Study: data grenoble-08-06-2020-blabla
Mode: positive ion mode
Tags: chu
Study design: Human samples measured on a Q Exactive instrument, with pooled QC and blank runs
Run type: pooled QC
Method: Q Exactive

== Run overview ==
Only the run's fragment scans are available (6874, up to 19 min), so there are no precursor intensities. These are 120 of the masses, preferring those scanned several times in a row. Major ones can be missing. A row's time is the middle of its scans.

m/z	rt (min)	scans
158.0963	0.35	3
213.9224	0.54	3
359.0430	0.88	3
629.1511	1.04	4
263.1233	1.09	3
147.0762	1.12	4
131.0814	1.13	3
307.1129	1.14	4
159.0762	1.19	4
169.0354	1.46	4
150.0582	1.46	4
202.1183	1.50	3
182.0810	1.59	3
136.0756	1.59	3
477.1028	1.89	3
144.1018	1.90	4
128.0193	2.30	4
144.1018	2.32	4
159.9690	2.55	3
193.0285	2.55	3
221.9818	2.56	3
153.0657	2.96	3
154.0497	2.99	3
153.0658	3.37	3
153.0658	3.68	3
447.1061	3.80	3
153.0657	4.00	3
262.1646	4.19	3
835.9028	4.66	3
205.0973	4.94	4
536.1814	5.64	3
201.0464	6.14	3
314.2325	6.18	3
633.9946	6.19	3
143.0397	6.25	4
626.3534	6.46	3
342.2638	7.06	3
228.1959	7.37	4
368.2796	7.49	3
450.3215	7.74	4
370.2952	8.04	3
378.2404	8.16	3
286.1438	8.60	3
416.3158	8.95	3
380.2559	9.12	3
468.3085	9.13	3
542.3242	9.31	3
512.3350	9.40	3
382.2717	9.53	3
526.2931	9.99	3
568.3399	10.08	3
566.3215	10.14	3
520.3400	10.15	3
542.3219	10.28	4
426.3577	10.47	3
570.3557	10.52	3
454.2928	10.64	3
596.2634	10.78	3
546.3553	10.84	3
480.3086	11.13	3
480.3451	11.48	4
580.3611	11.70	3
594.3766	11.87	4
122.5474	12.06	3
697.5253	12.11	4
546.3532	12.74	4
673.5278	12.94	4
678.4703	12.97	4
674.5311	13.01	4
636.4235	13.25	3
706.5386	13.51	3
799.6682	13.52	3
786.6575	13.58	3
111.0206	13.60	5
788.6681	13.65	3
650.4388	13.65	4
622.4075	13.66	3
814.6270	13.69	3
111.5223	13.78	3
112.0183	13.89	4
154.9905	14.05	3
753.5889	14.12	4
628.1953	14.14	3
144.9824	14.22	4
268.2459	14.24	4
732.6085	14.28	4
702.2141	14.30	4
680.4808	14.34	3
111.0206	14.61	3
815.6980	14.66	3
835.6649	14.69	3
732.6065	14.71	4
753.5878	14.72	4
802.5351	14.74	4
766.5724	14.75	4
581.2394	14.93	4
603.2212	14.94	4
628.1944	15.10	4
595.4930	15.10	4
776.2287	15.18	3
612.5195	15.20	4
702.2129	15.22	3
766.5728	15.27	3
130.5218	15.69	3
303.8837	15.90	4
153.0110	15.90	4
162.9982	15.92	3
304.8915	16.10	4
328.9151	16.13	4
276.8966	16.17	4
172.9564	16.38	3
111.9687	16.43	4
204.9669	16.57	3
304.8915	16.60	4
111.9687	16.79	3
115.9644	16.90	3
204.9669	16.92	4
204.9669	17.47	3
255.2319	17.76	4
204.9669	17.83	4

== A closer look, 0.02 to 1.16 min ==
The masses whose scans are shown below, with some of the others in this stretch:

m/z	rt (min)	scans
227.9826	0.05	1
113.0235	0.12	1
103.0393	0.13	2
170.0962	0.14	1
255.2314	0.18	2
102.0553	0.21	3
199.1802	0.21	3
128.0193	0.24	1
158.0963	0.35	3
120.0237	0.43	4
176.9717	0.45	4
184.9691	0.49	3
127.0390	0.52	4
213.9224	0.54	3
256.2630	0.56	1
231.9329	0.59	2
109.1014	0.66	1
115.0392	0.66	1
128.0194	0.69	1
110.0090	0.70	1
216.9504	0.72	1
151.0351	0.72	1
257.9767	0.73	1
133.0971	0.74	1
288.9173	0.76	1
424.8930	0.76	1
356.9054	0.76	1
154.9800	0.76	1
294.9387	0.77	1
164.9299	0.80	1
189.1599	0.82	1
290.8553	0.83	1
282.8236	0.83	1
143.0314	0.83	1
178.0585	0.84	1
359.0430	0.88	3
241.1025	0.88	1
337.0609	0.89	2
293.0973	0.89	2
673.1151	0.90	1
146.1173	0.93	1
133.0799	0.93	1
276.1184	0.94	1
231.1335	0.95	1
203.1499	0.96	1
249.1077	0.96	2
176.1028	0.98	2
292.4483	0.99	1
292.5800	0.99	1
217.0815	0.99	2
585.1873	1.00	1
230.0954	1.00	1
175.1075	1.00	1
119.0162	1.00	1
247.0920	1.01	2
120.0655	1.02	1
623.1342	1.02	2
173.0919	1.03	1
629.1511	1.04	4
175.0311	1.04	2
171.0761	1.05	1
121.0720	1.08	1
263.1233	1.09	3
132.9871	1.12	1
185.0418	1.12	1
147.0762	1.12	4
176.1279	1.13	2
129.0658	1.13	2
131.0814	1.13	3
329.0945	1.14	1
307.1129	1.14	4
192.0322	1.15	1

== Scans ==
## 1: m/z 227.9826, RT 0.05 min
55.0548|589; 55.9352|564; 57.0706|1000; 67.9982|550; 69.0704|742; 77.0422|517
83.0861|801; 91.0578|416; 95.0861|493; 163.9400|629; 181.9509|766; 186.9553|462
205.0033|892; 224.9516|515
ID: Probably not a sample metabolite as such: iron adduct ion, FeC6H8N2O4+. This scan alone may not settle the call. Estimated probability 0.81.

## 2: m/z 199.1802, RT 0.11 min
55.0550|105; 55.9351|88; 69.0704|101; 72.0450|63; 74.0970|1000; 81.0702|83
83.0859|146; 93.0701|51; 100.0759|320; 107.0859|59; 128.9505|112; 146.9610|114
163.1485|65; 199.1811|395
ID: Ion C11H23N2O+, likely [M+H]+ of C11H22N2O; structure open. Estimated probability 0.92.
Ranked candidates for C11H22N2O [M+H]+:
  3-cyclohexyl-1,1-diethylurea, CCN(CC)C(=O)NC1CCCCC1: 45%
  none of these: 55%
Assigned peaks:
  199.1811: C11H23N2O+ precursor
  107.0859: C8H11+
  100.0759: C5H10NO+
  93.0701: C7H9+
  83.0859: C6H11+
  81.0702: C6H9+
  74.0970: C4H12N+
  72.0450: C3H6NO+
  69.0704: C5H9+
  55.0550: C4H7+

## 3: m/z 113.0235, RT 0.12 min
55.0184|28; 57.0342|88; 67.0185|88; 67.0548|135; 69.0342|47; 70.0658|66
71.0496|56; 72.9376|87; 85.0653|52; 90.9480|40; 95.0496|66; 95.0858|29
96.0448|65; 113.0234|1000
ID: Mass differences fit CO2 to 69.0342, CH2O2 to 67.0185. Fragments with one fitting formula: 69.0342 C4H5O+, 67.0185 C4H3O+, 57.0342 C3H5O+, 55.0184 C3H3O+.

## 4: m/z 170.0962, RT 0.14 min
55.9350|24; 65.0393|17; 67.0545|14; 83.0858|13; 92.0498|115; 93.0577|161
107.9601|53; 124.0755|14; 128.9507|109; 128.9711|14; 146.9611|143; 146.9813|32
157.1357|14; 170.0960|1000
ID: The ion is C12H12N+.

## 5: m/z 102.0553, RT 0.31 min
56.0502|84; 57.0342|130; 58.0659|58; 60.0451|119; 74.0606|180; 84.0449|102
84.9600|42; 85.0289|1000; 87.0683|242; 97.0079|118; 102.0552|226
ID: The ion is C4H8NO2+. Estimated probability 0.92.
Assigned peaks:
  102.0552: C4H8NO2+ precursor
  85.0289: C4H5O2+
  84.0449: C4H6NO+
  74.0606: C3H8NO+
  60.0451: C2H6NO+
  58.0659: C3H8N+
  57.0342: C3H5O+
  56.0502: C3H6N+

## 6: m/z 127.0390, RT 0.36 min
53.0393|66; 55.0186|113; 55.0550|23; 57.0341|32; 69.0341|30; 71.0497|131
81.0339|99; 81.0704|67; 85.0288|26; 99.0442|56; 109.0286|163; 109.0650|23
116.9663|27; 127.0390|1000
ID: Level 3: related to the [M+H]+ ion of 4-Hydroxy-2,5-Dimethylfuran-3(2h)-One, CC1=C(O)C(=O)C(C)O1, with -H2 (-2.0157 Da). That gives C6H6O3 ([M+H]+). The scaffold is a hypothesis.
Assigned peaks:
  127.0390: C6H7O3+ precursor
  109.0286: C6H5O2+
  99.0442: C5H7O2+
  85.0288: C4H5O2+
  81.0339: C5H5O+
  71.0497: C4H7O+
  69.0341: C4H5O+
  57.0341: C3H5O+
  55.0550: C4H7+
  55.0186: C3H3O+
  53.0393: C4H5+

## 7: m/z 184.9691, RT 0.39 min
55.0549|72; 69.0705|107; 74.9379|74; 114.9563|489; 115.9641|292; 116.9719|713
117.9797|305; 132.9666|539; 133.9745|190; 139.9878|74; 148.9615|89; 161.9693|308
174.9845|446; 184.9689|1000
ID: Likely inorganic or metal-containing ion. Estimated probability 0.80.

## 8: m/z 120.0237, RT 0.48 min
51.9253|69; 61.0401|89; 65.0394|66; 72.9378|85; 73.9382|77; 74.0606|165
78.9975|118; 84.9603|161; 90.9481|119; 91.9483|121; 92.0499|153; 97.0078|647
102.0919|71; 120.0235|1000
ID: Unassigned.

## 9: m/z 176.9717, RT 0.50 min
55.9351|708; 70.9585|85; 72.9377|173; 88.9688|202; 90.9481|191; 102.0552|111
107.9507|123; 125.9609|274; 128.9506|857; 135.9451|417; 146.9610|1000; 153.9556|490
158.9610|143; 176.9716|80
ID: Likely inorganic or metal-containing ion. Estimated probability 0.80.

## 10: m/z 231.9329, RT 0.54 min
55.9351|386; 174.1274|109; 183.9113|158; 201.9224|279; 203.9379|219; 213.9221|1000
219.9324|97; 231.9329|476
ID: Likely inorganic or metal-containing ion. Estimated probability 0.80.

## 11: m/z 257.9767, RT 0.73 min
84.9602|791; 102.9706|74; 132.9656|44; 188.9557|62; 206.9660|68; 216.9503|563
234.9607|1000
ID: Likely inorganic or metal-containing ion. Estimated probability 0.80.

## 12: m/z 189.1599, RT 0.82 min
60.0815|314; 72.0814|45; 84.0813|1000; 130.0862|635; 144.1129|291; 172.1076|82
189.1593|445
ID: Level 3: C9H20N2O2 | [M+H]+ | Nepsilon,nepsilon,nepsilon-trimethyllysine or isomer | C[N+](C)(C)CCCCC(N)C(=O)[O-].
Assigned peaks:
  189.1593: C9H21N2O2+ precursor
  130.0862: C6H12NO2+
  84.0813: C5H10N+
  60.0815: C3H10N+

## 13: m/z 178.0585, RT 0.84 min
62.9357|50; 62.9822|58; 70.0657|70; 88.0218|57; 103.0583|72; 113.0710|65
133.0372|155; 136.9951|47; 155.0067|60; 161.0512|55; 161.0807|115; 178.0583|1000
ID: The ion is C6H9N3NaO2+. Another ion of the same compound would help confirm this.

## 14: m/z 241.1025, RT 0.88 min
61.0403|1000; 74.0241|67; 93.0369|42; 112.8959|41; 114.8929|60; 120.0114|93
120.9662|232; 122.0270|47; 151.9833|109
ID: Tentative composition C7H17N2O7+. Another ion of the same compound would help confirm this. Estimated probability 0.87.
Assigned peaks:
  74.0241: C2H4NO2+

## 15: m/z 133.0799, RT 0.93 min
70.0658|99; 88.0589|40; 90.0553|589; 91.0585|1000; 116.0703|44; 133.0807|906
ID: The ion is C4H10N3O2+. The selected precursor is its M+1 isotope peak.

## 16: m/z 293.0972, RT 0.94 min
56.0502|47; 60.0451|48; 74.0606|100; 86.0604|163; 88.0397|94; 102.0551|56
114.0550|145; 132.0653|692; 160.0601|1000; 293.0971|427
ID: The ion is C10H17N2O8+. Estimated probability 1.00. Class: Carboxylic acids and derivatives.
Assigned peaks:
  293.0971: C10H17N2O8+ precursor
  160.0601: C6H10NO4+
  132.0653: C5H10NO3+
  114.0550: C5H8NO2+
  102.0551: C4H8NO2+
  88.0397: C3H6NO2+
  86.0604: C4H8NO+
  74.0606: C3H8NO+
  60.0451: C2H6NO+
  56.0502: C3H6N+

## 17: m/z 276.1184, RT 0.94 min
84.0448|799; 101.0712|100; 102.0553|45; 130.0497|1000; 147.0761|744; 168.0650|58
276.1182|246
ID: The ion is C10H18N3O6+. Estimated probability 1.00. Class: Carboxylic acids and derivatives.
Assigned peaks:
  276.1182: C10H18N3O6+ precursor
  147.0761: C5H11N2O3+
  130.0497: C5H8NO3+
  102.0553: C4H8NO2+
  101.0712: C4H9N2O+
  84.0448: C4H6NO+

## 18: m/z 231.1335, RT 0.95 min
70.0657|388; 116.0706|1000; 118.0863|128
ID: The ion is C10H19N2O4+. Estimated probability 0.99. Class: Carboxylic acids and derivatives.
Assigned peaks:
  118.0863: C5H12NO2+
  116.0706: C5H10NO2+
  70.0657: C4H8N+

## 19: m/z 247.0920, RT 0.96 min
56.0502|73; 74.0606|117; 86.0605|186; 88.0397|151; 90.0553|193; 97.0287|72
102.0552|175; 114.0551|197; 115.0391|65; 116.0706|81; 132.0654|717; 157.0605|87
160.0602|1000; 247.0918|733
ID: Fragments with one fitting formula: 132.0654 C5H10NO3+, 116.0706 C5H10NO2+, 115.0391 C5H7O3+, 114.0551 C5H8NO2+, 102.0552 C4H8NO2+, 97.0287 C5H5O2+, 90.0553 C3H8NO2+, 88.0397 C3H6NO2+, 86.0605 C4H8NO+, 74.0606 C3H8NO+, 56.0502 C3H6N+.

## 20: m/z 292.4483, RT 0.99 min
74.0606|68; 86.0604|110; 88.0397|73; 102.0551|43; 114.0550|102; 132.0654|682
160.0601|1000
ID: Fragments with one fitting formula: 88.0397 C3H6NO2+, 86.0604 C4H8NO+, 74.0606 C3H8NO+.

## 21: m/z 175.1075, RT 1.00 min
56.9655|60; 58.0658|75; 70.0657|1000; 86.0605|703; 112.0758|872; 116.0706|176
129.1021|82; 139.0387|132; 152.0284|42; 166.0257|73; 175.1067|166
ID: Ion C7H15N2O3+, likely [M+H]+ of C7H14N2O3; structure open. Estimated probability 0.79. Class: Carboxylic acids and derivatives.
Assigned peaks:
  175.1067: C7H15N2O3+ precursor
  129.1021: C6H13N2O+
  116.0706: C5H10NO2+
  112.0758: C6H10NO+
  86.0605: C4H8NO+
  70.0657: C4H8N+
  58.0658: C3H8N+

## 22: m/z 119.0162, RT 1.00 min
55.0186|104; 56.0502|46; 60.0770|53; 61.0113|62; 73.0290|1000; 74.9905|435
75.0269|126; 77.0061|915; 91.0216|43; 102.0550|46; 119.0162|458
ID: Tentative composition C4H7O2S+. Another ion of the same compound would help confirm this. Estimated probability 0.86.
Assigned peaks:
  119.0162: C4H7O2S+ precursor
  91.0216: C3H7OS+
  77.0061: C2H5OS+
  75.0269: C3H7S+
  74.9905: C2H3OS+
  73.0290: C3H5O2+
  61.0113: C2H5S+
  55.0186: C3H3O+

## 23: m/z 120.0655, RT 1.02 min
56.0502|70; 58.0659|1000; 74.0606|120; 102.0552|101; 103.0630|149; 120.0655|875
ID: The ion is C4H10NO3+. Estimated probability 1.00. Class: Carboxylic acids and derivatives.
Ranked candidates for C4H9NO3 [M+H]+:
  2-hydroxy-N,N-dimethyl-2-oxoethanamine oxide, C[N+](C)([O-])CC(=O)O (in silico): 7%
  2-[hydroxy(methyl)amino]propanoic acid, CC(C(=O)O)N(C)O (in silico): 4%
  none of these: 89%
Assigned peaks:
  120.0655: C4H10NO3+ precursor
  102.0552: C4H8NO2+
  74.0606: C3H8NO+
  58.0659: C3H8N+
  56.0502: C3H6N+

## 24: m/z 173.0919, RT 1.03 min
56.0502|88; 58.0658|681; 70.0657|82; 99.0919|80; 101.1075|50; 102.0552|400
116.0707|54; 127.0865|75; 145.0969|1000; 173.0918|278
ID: Ion C7H13N2O3+, likely [M+H]+ of C7H12N2O3; structure open. Estimated probability 0.99.
Ranked candidates for C7H12N2O3 [M+H]+:
  2-(4-methyl-3-oxopiperazin-1-yl)acetic acid, CN1CCN(CC(=O)O)CC1=O: 10%
  2-(4-methyl-2-oxopiperazin-1-yl)acetic acid, CN1CCN(CC(=O)O)C(=O)C1: 7%
  1,4-dimethyl-5-oxopiperazine-2-carboxylic acid, CN1CC(C(=O)O)N(C)CC1=O: 7%
  none of these: 76%
Assigned peaks:
  173.0918: C7H13N2O3+ precursor
  145.0969: C6H13N2O2+
  127.0865: C6H11N2O+
  116.0707: C5H10NO2+
  102.0552: C4H8NO2+
  101.1075: C5H13N2+
  99.0919: C5H11N2+
  70.0657: C4H8N+
  58.0658: C3H8N+
  56.0502: C3H6N+

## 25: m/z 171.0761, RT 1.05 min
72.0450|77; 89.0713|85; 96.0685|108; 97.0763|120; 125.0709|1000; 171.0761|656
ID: Tentatively 1-methyl-5-imidazolelactic acid, Cn1cncc1CC(O)C(=O)O (C7H10N2O3, [M+H]+). Estimated probability 0.56.
Ranked candidates for C7H10N2O3 [M+H]+:
  1-methyl-5-imidazolelactic acid, Cn1cncc1CC(O)C(=O)O: 56%
  2-hydroxy-3-(1-methylimidazol-4-yl)propanoic acid, Cn1cnc(CC(O)C(=O)O)c1: 7%
  none of these: 37%
Assigned peaks:
  171.0761: C7H11N2O3+ precursor
  125.0709: C6H9N2O+
  97.0763: C5H9N2+
  89.0713: C3H9N2O+
  72.0450: C3H6NO+

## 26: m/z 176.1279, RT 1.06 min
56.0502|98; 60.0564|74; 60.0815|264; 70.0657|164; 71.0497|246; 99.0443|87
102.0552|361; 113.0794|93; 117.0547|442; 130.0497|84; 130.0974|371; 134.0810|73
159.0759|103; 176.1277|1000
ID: The ion is C8H18NO3+. Estimated probability 1.00.
Assigned peaks:
  176.1277: C8H18NO3+ precursor
  134.0810: C5H12NO3+
  117.0547: C5H9O3+
  102.0552: C4H8NO2+
  99.0443: C5H7O2+
  71.0497: C4H7O+
  70.0657: C4H8N+
  60.0815: C3H10N+
  56.0502: C3H6N+

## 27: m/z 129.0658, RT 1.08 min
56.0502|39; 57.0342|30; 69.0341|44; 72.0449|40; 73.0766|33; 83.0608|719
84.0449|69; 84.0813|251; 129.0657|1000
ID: The ion is C5H9N2O2+. Estimated probability 1.00.
Assigned peaks:
  129.0657: C5H9N2O2+ precursor
  84.0449: C4H6NO+
  83.0608: C4H7N2+
  73.0766: C3H9N2+
  72.0449: C3H6NO+
  69.0341: C4H5O+
  57.0342: C3H5O+
  56.0502: C3H6N+

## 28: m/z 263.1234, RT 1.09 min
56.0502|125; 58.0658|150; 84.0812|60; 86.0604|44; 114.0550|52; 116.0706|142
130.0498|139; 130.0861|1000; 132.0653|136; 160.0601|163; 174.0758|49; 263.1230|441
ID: Ion C10H19N2O6+, likely [M+H]+ of C10H18N2O6; structure open. Estimated probability 0.99.
Ranked candidates for C10H18N2O6 [M+H]+:
  2-[2-[bis(carboxymethyl)amino]ethyl-ethylamino]acetic acid, CCN(CCN(CC(=O)O)CC(=O)O)CC(=O)O (in silico): 21%
  none of these: 79%
Assigned peaks:
  263.1230: C10H19N2O6+ precursor
  174.0758: C7H12NO4+
  160.0601: C6H10NO4+
  132.0653: C5H10NO3+
  130.0861: C6H12NO2+
  130.0498: C5H8NO3+
  116.0706: C5H10NO2+
  114.0550: C5H8NO2+
  86.0604: C4H8NO+
  84.0812: C5H10N+
  58.0658: C3H8N+
  56.0502: C3H6N+

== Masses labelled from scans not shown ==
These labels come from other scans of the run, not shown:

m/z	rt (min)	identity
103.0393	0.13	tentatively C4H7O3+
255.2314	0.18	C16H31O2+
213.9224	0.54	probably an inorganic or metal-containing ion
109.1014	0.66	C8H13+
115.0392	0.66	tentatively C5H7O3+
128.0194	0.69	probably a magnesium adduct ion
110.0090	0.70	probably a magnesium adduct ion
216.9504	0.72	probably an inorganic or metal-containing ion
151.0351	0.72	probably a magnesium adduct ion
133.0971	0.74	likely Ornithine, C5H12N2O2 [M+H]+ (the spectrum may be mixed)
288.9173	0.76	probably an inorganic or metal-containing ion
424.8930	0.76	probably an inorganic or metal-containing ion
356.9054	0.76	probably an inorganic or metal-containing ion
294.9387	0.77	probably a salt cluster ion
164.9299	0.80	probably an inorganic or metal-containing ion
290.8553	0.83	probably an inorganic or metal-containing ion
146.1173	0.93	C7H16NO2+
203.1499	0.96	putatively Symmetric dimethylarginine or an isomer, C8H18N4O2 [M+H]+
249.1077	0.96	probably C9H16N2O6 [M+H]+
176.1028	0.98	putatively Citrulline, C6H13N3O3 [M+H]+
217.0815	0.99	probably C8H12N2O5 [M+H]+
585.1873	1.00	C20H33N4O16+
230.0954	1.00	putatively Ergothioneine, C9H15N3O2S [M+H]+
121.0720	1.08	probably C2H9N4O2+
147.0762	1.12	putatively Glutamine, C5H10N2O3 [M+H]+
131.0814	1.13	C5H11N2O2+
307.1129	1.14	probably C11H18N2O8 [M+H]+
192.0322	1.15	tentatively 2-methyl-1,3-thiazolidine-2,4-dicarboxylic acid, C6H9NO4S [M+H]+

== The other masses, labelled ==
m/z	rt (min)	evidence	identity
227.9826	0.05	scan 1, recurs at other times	probably an iron adduct ion (perhaps background, or a peak's tail)
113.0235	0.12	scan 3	unknown
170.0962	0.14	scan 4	probably C12H12N+
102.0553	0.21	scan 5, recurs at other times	C4H8NO2+ (perhaps background, or a peak's tail)
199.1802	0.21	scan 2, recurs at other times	probably C11H22N2O [M+H]+ (perhaps background, or a peak's tail)
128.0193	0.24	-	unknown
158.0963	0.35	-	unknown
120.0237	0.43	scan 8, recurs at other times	unknown (perhaps background, or a peak's tail)
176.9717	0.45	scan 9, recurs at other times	probably an inorganic or metal-containing ion (perhaps background, or a peak's tail)
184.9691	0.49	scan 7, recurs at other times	probably an inorganic or metal-containing ion (perhaps background, or a peak's tail)
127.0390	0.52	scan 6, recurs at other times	probably C6H6O3 [M+H]+ (perhaps background, or a peak's tail)
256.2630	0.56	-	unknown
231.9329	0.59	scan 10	probably an inorganic or metal-containing ion
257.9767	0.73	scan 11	probably an inorganic or metal-containing ion
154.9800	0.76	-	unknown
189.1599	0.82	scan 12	tentatively Nepsilon,nepsilon,nepsilon-trimethyllysine or an isomer, C9H20N2O2 [M+H]+
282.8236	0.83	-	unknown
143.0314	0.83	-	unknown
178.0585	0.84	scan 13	probably C6H9N3NaO2+
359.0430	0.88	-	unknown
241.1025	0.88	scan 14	tentatively C7H17N2O7+
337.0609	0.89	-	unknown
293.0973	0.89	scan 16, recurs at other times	C10H17N2O8+ (perhaps background, or a peak's tail)
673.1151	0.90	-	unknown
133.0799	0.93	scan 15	perhaps an isotope peak of C4H10N3O2+
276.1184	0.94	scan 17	C10H18N3O6+
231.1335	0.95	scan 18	C10H19N2O4+
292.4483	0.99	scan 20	unknown
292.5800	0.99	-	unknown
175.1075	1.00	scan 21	probably C7H14N2O3 [M+H]+
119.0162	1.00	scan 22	tentatively C4H7O2S+
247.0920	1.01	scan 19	unknown
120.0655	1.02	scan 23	C4H10NO3+
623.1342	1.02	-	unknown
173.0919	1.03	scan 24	probably C7H12N2O3 [M+H]+
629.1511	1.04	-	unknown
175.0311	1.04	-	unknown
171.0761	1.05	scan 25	tentatively 1-methyl-5-imidazolelactic acid, C7H10N2O3 [M+H]+
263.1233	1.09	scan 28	probably C10H18N2O6 [M+H]+
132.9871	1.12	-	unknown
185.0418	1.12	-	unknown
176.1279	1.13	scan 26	C8H18NO3+
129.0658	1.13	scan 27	C5H9N2O2+
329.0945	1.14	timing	probably [M+Na]+ of the molecule that gives 307.1129 (C11H18N2O8)

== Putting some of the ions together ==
- At 1.14 min, 2 masses probably come from one molecule, C11H18N2O8: 307.1129 [M+H]+ and 329.0945 [M+Na]+.